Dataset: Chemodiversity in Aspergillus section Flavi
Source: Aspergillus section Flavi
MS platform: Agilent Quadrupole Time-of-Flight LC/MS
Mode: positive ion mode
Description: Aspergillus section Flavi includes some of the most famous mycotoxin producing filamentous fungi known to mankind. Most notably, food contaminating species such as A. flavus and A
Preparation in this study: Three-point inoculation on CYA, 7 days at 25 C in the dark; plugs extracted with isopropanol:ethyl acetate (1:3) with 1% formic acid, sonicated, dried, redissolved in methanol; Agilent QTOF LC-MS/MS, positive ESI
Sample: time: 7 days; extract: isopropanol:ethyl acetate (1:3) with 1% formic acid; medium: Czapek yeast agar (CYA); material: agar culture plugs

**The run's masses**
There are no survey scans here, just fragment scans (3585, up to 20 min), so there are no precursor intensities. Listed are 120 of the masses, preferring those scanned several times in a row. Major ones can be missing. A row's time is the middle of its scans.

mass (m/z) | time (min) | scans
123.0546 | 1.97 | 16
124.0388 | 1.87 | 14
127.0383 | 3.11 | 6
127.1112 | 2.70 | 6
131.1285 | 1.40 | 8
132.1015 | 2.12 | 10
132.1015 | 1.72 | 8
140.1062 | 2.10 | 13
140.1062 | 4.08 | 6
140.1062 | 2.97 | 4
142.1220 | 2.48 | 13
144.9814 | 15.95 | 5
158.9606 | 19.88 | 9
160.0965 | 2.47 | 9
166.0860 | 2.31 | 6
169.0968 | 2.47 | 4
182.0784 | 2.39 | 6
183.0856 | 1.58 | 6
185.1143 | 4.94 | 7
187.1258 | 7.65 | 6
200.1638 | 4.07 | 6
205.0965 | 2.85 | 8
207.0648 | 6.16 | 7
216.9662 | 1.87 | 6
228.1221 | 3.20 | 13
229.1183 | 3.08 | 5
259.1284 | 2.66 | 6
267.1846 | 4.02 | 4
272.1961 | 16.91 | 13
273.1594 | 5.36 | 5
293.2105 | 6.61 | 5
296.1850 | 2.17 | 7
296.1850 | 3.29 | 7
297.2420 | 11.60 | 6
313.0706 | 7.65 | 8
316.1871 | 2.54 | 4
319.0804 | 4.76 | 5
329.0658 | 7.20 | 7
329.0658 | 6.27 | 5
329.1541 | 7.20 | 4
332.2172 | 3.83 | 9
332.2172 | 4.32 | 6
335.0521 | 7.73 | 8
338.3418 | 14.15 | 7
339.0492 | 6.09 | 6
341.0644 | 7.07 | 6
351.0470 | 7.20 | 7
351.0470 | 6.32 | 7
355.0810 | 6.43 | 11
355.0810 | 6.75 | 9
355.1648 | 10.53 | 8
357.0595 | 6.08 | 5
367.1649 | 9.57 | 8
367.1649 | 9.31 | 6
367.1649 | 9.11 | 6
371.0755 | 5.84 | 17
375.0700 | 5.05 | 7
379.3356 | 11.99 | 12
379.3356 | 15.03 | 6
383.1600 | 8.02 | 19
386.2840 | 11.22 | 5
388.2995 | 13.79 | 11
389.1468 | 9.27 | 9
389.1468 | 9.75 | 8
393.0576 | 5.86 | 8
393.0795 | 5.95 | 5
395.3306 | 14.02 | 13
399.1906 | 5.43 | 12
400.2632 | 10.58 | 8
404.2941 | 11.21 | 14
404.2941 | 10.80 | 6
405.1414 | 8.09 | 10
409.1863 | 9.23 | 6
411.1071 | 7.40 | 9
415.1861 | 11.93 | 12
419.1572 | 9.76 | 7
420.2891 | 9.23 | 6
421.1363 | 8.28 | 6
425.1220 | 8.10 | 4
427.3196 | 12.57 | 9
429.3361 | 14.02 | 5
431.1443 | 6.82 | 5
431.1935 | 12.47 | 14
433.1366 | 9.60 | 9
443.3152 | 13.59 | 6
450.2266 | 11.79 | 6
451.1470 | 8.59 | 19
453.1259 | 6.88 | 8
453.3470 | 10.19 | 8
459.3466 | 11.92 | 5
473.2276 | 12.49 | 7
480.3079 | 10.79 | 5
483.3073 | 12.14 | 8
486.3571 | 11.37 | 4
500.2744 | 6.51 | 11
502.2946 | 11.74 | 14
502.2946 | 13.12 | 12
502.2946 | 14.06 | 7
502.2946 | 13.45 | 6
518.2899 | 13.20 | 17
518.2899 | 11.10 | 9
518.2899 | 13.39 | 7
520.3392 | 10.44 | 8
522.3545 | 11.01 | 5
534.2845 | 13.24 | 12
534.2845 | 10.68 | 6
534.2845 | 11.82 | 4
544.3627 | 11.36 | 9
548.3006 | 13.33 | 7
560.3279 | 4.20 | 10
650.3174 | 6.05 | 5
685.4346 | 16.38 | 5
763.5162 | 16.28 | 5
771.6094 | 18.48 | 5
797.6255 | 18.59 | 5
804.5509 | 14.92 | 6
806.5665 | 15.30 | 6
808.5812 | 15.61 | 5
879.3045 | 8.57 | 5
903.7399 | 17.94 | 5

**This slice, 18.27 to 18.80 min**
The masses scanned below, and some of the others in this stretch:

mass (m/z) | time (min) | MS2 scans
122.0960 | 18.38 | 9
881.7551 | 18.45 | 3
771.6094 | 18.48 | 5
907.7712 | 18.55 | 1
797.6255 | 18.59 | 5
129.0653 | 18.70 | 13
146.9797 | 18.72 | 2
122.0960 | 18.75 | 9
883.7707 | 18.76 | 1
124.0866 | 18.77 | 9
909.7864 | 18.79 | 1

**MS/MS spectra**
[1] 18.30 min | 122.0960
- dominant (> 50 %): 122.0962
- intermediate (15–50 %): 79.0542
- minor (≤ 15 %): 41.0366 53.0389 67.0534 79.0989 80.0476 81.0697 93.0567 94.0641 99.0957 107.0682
The ion is C8H12N+. Class: Pyridines and derivatives.
Peaks:
53.0389 C4H5+ loss of C4H7N
67.0534 C5H7+ loss of C3H5N
79.0542 C6H7+ loss of C2H5N
81.0697 C6H9+ loss of C2H3N
94.0641 C6H8N+ loss of C2H4
122.0962 C8H12N+ precursor

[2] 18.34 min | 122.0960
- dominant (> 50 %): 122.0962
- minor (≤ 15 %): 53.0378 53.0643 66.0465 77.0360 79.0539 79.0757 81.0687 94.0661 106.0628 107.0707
The ion is C8H12N+. Class: Pyridines and derivatives.
Peaks:
53.0378 C4H5+ loss of C4H7N
79.0539 C6H7+ loss of C2H5N
81.0687 C6H9+ loss of C2H3N
122.0962 C8H12N+ precursor

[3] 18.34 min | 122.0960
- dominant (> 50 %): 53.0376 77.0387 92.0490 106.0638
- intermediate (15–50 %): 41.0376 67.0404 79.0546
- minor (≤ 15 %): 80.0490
The ion is C8H12N+. Class: Pyridines and derivatives.
Peaks:
41.0376 C3H5+ loss of C5H7N
53.0376 C4H5+ loss of C4H7N
77.0387 C6H5+ loss of C2H7N
79.0546 C6H7+ loss of C2H5N
80.0490 C5H6N+ loss of C3H6
92.0490 C6H6N+ loss of C2H6
106.0638 C7H8N+ loss of CH4

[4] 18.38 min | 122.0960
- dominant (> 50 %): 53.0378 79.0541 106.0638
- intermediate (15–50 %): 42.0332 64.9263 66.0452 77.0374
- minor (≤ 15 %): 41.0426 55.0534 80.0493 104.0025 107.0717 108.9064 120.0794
The ion is C8H12N+. Class: Pyridines and derivatives.
Peaks:
42.0332 C2H4N+ loss of C6H8
53.0378 C4H5+ loss of C4H7N
55.0534 C4H7+ loss of C4H5N
77.0374 C6H5+ loss of C2H7N
79.0541 C6H7+ loss of C2H5N
80.0493 C5H6N+ loss of C3H6
106.0638 C7H8N+ loss of CH4

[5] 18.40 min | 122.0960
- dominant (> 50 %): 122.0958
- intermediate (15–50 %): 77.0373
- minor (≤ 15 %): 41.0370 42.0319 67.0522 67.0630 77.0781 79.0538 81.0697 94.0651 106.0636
The ion is C8H12N+. Class: Pyridines and derivatives.
Peaks:
77.0373 C6H5+ loss of C2H7N
79.0538 C6H7+ loss of C2H5N
81.0697 C6H9+ loss of C2H3N
94.0651 C6H8N+ loss of C2H4
122.0958 C8H12N+ precursor

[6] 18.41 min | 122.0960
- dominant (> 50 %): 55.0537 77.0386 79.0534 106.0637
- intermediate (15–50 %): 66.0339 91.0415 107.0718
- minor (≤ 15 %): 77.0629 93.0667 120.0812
Ion C8H12N+, likely [M+H]+ of C8H11N; structure open. Class: Pyridines and derivatives.
Chance of each structure for C8H11N [M+H]+:
2,4,6-Trimethylpyridine, Cc1cc(C)nc(C)c1 (0.09)
2,3,5-Trimethylpyridine, Cc1cnc(C)c(C)c1 (0.07)
2,4,5-trimethylpyridine, Cc1cc(C)c(C)cn1 (0.06)
2,3,6-trimethylpyridine, Cc1ccc(C)c(C)n1 (0.05)
none of these (0.73)
Peaks:
55.0537 C4H7+ loss of C4H5N
66.0339 C4H4N+ loss of C4H8
77.0386 C6H5+ loss of C2H7N
79.0534 C6H7+ loss of C2H5N
106.0637 C7H8N+ loss of CH4
107.0718 C7H9N+•

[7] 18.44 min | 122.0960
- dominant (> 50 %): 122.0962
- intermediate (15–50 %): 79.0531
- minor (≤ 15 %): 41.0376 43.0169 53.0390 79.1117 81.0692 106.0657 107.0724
The ion is C8H12N+. Class: Pyridines and derivatives.
Peaks:
41.0376 C3H5+ loss of C5H7N
53.0390 C4H5+ loss of C4H7N
79.0531 C6H7+ loss of C2H5N
81.0692 C6H9+ loss of C2H3N
106.0657 C7H8N+ loss of CH4
107.0724 C7H9N+•
122.0962 C8H12N+ precursor

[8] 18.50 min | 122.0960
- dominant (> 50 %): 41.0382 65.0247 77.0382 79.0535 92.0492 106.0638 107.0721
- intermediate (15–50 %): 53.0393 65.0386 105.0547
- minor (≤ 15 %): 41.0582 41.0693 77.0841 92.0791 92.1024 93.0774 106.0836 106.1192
Ion C8H12N+, likely [M+H]+ of C8H11N; structure open. Class: Pyridines and derivatives.
Chance of each structure for C8H11N [M+H]+:
2,4,6-Trimethylpyridine, Cc1cc(C)nc(C)c1 (0.28)
2,3,6-trimethylpyridine, Cc1ccc(C)c(C)n1 (0.06)
2,3,5-Trimethylpyridine, Cc1cnc(C)c(C)c1 (0.04)
none of these (0.62)
Peaks:
41.0382 C3H5+ loss of C5H7N
53.0393 C4H5+ loss of C4H7N
65.0247 C4H3N+•
65.0386 C5H5+ loss of C3H7N
77.0382 C6H5+ loss of C2H7N
79.0535 C6H7+ loss of C2H5N
92.0492 C6H6N+ loss of C2H6
106.0638 C7H8N+ loss of CH4
107.0721 C7H9N+•

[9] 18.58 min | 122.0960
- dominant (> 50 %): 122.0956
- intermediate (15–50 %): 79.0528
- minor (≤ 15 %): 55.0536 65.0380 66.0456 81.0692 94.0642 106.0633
Ion C8H12N+, likely [M+H]+ of C8H11N; structure open.
Peaks:
65.0380 C5H5+ loss of C3H7N
79.0528 C6H7+ loss of C2H5N
94.0642 C6H8N+ loss of C2H4
122.0956 C8H12N+ precursor

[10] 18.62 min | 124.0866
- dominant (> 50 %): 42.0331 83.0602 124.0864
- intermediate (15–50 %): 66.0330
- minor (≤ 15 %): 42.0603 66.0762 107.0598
The ion is C6H10N3+.
Peaks:
42.0331 C2H4N+ loss of C4H6N2
66.0330 C4H4N+ loss of C2H6N2
83.0602 C4H7N2+ loss of C2H3N
107.0598 C6H7N2+ loss of NH3
124.0864 C6H10N3+ precursor

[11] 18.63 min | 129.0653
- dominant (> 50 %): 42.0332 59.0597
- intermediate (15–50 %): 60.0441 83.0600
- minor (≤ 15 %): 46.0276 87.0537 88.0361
The ion is C5H9N2O2+.
Peaks:
42.0332 C2H4N+ loss of C3H5NO2
46.0276 CH4NO+ loss of C4H5NO
59.0597 C2H7N2+ loss of C3H2O2
60.0441 C2H6NO+ loss of C3H3NO
83.0600 C4H7N2+ loss of CH2O2

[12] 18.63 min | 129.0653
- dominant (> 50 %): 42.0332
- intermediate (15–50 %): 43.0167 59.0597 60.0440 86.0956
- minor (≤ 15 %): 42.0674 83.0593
The ion is C5H9N2O2+.
Peaks:
42.0332 C2H4N+ loss of C3H5NO2
43.0167 C2H3O+ loss of C3H6N2O
59.0597 C2H7N2+ loss of C3H2O2
60.0440 C2H6NO+ loss of C3H3NO
83.0593 C4H7N2+ loss of CH2O2

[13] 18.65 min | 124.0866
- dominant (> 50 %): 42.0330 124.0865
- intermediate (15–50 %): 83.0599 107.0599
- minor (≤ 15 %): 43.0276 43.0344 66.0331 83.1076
The ion is C6H10N3+.
Peaks:
42.0330 C2H4N+ loss of C4H6N2
66.0331 C4H4N+ loss of C2H6N2
83.0599 C4H7N2+ loss of C2H3N
107.0599 C6H7N2+ loss of NH3
124.0865 C6H10N3+ precursor

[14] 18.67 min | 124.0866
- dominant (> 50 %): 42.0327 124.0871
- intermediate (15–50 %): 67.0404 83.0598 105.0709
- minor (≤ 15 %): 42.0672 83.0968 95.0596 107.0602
The ion is C6H10N3+.
Peaks:
42.0327 C2H4N+ loss of C4H6N2
83.0598 C4H7N2+ loss of C2H3N
95.0596 C5H7N2+ loss of CH3N
107.0602 C6H7N2+ loss of NH3
124.0871 C6H10N3+ precursor

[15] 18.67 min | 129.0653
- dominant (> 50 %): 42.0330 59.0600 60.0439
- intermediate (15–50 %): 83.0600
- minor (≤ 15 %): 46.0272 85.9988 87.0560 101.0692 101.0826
The ion is C5H9N2O2+.
Peaks:
42.0330 C2H4N+ loss of C3H5NO2
59.0600 C2H7N2+ loss of C3H2O2
60.0439 C2H6NO+ loss of C3H3NO
83.0600 C4H7N2+ loss of CH2O2
87.0560 C3H7N2O+ loss of C2H2O

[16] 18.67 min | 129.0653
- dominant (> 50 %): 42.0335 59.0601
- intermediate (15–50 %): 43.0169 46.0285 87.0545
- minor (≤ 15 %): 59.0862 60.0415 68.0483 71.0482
The ion is C5H9N2O2+.
Peaks:
42.0335 C2H4N+ loss of C3H5NO2
43.0169 C2H3O+ loss of C3H6N2O
46.0285 CH4NO+ loss of C4H5NO
59.0601 C2H7N2+ loss of C3H2O2
68.0483 C4H6N+ loss of CH3NO2
87.0545 C3H7N2O+ loss of C2H2O

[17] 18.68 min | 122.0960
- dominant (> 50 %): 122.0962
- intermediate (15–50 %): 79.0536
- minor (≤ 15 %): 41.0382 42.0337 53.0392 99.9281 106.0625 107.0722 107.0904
Ion C8H12N+, likely [M+H]+ of C8H11N; structure open. Class: Pyridines and derivatives.
Chance of each structure for C8H11N [M+H]+:
2,4,6-Trimethylpyridine, Cc1cc(C)nc(C)c1 (0.48)
2,3,6-trimethylpyridine, Cc1ccc(C)c(C)n1 (0.06)
none of these (0.46)
Peaks:
41.0382 C3H5+ loss of C5H7N
42.0337 C2H4N+ loss of C6H8
53.0392 C4H5+ loss of C4H7N
79.0536 C6H7+ loss of C2H5N
107.0722 C7H9N+•
122.0962 C8H12N+ precursor

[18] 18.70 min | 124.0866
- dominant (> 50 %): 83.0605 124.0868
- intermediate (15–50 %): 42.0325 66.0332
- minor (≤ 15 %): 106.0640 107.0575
The ion is C6H10N3+.
Peaks:
42.0325 C2H4N+ loss of C4H6N2
66.0332 C4H4N+ loss of C2H6N2
83.0605 C4H7N2+ loss of C2H3N
124.0868 C6H10N3+ precursor

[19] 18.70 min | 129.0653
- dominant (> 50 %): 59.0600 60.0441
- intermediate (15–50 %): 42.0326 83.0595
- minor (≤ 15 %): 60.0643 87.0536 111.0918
The ion is C5H9N2O2+.
Peaks:
42.0326 C2H4N+ loss of C3H5NO2
59.0600 C2H7N2+ loss of C3H2O2
60.0441 C2H6NO+ loss of C3H3NO
83.0595 C4H7N2+ loss of CH2O2

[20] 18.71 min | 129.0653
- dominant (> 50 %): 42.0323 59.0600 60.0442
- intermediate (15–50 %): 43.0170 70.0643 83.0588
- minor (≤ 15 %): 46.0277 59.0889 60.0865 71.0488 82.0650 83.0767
The ion is C5H9N2O2+.
Peaks:
43.0170 C2H3O+ loss of C3H6N2O
46.0277 CH4NO+ loss of C4H5NO
59.0600 C2H7N2+ loss of C3H2O2
60.0442 C2H6NO+ loss of C3H3NO
70.0643 C4H8N+ loss of CHNO2
71.0488 C4H7O+ loss of CH2N2O

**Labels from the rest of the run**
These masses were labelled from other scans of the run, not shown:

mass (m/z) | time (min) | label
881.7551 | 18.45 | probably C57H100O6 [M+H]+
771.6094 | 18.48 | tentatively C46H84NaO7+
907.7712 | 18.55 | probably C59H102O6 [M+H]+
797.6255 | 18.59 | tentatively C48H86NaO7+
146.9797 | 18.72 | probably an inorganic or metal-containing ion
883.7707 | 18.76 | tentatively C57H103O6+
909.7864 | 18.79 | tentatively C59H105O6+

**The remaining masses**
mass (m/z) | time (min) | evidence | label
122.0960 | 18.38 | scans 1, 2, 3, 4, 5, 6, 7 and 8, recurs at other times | probably C8H11N [M+H]+ (perhaps background, or a peak's tail)
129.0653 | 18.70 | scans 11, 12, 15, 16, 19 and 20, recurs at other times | C5H9N2O2+ (perhaps background, or a peak's tail)
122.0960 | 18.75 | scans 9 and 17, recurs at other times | probably C8H11N [M+H]+ (perhaps background, or a peak's tail)
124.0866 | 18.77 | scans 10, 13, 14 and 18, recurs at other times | C6H10N3+ (perhaps background, or a peak's tail)